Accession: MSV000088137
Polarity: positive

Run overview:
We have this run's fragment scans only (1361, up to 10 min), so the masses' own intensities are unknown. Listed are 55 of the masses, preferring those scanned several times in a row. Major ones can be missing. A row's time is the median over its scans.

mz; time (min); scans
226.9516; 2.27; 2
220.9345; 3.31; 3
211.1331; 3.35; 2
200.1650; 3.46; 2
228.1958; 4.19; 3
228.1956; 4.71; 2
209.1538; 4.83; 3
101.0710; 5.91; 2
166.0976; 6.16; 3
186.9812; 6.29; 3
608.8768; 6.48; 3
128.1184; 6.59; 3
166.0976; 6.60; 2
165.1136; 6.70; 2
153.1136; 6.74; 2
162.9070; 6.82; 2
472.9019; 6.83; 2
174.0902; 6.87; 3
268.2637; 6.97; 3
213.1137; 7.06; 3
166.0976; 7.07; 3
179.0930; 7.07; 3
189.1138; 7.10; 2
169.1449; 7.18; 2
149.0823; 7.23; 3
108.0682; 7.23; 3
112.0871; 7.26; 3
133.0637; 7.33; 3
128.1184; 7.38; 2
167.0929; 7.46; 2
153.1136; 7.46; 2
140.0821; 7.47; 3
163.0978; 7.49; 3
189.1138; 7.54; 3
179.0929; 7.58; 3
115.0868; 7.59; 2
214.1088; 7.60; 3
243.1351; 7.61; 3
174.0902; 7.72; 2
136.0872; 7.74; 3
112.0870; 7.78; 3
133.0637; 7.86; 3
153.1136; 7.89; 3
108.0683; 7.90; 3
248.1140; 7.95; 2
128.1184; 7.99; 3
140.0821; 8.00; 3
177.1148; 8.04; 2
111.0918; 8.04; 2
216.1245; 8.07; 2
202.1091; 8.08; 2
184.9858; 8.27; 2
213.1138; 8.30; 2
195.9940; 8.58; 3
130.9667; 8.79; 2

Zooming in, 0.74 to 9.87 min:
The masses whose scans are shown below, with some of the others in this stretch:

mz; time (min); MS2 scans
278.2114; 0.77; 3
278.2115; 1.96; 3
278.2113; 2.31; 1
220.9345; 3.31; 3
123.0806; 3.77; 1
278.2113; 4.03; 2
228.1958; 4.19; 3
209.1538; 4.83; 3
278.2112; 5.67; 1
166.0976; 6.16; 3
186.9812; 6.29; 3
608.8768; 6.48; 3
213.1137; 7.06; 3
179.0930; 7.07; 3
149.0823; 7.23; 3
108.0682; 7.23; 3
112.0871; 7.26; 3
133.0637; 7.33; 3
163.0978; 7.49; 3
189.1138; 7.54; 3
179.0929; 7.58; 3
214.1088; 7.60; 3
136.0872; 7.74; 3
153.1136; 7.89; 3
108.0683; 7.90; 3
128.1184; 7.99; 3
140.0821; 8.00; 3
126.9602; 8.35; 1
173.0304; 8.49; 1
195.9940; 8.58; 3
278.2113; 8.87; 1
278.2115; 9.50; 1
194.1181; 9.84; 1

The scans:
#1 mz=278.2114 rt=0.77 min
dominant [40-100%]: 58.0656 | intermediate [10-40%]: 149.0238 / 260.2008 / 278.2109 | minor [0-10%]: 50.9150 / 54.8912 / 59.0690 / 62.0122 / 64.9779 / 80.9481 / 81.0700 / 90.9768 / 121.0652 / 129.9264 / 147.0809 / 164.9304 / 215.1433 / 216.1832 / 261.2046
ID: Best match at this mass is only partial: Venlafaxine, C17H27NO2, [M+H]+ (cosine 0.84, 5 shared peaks). Candidate ion formulas, none certain: C17H28NO2+ 0.93. The first would be C17H27NO2 as [M+H]+. Assuming C17H28NO2+: assigned product ions: 260.2008 C17H26NO+, 215.1433 C15H19O+, 121.0652 C8H9O+, 58.0656 C3H8N+. Precursor loses H2O to 260.2008.

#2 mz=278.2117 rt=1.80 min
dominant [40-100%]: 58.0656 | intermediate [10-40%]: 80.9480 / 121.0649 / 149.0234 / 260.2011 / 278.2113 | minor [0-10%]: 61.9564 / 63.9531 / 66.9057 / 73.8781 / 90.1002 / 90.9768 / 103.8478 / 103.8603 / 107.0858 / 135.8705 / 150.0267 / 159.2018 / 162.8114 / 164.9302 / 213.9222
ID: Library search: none. Candidate ion formulas, none certain: C17H28NO2+ 0.78. The first would be C17H27NO2 as [M+H]+. Assuming C17H28NO2+: assigned ions: 260.2011 C17H26NO+, 121.0649 C8H9O+, 107.0858 C8H11+, 58.0656 C3H8N+. Precursor loses H2O to 260.2011.

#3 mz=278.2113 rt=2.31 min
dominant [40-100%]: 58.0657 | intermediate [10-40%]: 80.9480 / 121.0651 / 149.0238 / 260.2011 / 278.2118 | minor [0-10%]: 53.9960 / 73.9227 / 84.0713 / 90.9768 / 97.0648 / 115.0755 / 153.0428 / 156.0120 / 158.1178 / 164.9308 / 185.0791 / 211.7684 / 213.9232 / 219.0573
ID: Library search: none. Candidate ion formulas, none certain: C17H28NO2+ 0.82. The first would be C17H27NO2 as [M+H]+. Assuming C17H28NO2+: fragment formulas: 260.2011 C17H26NO+, 158.1178 C8H16NO2+, 121.0651 C8H9O+, 115.0755 C6H11O2+, 97.0648 C6H9O+, 58.0657 C3H8N+. Precursor loses H2O to 260.2011.

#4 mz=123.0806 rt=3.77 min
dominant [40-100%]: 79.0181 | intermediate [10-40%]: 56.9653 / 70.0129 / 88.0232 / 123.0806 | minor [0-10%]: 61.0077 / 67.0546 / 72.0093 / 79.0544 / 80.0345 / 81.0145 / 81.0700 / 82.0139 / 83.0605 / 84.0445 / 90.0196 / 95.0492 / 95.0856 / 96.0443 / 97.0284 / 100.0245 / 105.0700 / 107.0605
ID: C8H11O+; most likely C8H10O as [M+H]+. No structure assigned.

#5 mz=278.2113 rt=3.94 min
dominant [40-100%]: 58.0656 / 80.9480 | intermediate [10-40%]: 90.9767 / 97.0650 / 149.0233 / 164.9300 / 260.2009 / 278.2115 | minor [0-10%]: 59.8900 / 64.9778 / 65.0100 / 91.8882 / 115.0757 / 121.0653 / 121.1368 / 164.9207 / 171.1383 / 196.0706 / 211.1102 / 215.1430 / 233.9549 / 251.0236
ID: Composition C17H28NO2+; not identified further. This scan alone may not settle the call.

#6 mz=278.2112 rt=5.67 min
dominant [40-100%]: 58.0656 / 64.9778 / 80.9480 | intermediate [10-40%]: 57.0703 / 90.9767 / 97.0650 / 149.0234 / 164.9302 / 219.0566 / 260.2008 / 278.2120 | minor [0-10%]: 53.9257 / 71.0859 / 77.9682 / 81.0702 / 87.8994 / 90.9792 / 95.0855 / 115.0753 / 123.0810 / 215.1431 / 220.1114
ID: Likely Venlafaxine, COc1ccc(C(CN(C)C)C2(O)CCCCC2)cc1 (C17H27NO2, [M+H]+). Some main peaks are unassigned, so the spectrum may be mixed.

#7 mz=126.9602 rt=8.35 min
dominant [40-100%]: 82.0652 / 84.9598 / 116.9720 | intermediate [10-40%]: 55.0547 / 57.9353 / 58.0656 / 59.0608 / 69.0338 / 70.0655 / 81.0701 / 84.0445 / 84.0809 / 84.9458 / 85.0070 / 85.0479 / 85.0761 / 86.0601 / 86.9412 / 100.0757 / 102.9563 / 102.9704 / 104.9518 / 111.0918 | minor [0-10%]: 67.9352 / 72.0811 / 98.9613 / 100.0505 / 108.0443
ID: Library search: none. No formula scored well.

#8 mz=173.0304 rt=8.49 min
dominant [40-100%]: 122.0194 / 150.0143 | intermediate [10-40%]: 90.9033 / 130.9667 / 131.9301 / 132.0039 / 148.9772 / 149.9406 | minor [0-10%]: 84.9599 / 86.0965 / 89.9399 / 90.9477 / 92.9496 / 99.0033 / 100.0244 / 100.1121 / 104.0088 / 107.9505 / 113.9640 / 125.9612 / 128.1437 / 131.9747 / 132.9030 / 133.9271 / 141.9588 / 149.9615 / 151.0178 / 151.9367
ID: Likely inorganic or metal-containing ion. This scan alone may not settle the call. (p = 0.78)

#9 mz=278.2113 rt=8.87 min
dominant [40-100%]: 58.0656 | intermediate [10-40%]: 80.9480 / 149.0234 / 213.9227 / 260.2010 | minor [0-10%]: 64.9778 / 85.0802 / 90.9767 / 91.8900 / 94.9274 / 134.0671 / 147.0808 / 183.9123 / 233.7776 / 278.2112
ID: Likely Venlafaxine, COc1ccc(C(CN(C)C)C2(O)CCCCC2)cc1 (C17H27NO2, [M+H]+). (p = 0.72). Likely class: Phenol ethers.
Peak assignments:
- 278.2112: precursor
- 260.2010: C17H26NO+
- 147.0808: C10H11O+
- 58.0656: C3H8N+ dimethyliminium
Ranked candidates for C17H27NO2 [M+H]+:
- Venlafaxine, COc1ccc(C(CN(C)C)C2(O)CCCCC2)cc1 0.72
- CN(C)CC(c1ccc(O)cc1)C1(O)CCCCCC1 0.05
- COc1cccc(C2(O)CCCCCC2CN(C)C)c1 0.05
- not listed 0.18

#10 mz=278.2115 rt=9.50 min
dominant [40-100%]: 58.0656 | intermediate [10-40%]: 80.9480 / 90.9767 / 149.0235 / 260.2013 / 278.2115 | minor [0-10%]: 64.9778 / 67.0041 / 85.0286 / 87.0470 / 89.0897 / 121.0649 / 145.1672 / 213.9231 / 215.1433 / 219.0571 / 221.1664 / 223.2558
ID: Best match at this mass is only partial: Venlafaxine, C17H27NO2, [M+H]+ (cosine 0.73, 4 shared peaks). Candidate ion formulas, none certain: C17H28NO2+ 0.80. The first would be C17H27NO2 as [M+H]+. Assuming C17H28NO2+: fragments: 260.2013 C17H26NO+, 215.1433 C15H19O+, 121.0649 C8H9O+, 85.0286 C4H5O2+, 58.0656 C3H8N+. Precursor loses H2O to 260.2013.

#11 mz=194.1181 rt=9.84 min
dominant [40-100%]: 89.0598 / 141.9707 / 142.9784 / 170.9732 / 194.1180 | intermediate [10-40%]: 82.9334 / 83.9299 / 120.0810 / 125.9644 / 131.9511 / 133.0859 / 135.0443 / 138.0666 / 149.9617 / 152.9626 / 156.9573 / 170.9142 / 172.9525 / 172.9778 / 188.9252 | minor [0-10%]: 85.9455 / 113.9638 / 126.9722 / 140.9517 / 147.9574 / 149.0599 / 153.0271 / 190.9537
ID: Best ion formula, uncertain: C11H16NO2+. The call may need more than this one scan. Some main peaks are unassigned, so the spectrum may be mixed.

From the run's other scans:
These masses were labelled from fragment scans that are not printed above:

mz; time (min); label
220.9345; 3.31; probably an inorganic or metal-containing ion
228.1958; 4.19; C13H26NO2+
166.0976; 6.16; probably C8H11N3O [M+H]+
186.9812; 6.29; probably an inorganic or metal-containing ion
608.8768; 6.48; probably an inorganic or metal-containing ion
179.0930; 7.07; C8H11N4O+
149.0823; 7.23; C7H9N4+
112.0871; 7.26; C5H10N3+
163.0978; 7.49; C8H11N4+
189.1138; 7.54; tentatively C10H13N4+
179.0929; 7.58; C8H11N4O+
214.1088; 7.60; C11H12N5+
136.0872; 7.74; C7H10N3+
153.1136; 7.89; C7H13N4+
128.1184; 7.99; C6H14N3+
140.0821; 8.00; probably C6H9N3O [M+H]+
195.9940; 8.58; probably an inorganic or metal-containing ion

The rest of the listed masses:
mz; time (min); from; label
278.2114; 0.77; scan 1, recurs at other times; no label (perhaps background, or a peak's tail)
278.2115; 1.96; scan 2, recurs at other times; no label (perhaps background, or a peak's tail)
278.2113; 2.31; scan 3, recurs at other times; no label (perhaps background, or a peak's tail)
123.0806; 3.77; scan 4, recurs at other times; probably C8H10O [M+H]+ (perhaps background, or a peak's tail)
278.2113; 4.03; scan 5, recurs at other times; probably C17H28NO2+ (perhaps background, or a peak's tail)
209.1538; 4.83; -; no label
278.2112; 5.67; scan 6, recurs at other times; likely Venlafaxine, C17H27NO2 [M+H]+ (the spectrum may be mixed) (perhaps background, or a peak's tail)
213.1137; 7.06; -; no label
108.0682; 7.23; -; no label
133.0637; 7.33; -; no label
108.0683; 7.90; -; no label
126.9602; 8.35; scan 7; no label
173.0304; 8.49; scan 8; probably an inorganic or metal-containing ion
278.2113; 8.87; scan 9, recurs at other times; likely Venlafaxine, C17H27NO2 [M+H]+ (perhaps background, or a peak's tail)
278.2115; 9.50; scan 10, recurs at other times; no label (perhaps background, or a peak's tail)
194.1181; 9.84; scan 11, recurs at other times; tentatively C11H16NO2+ (the spectrum may be mixed) (perhaps background, or a peak's tail)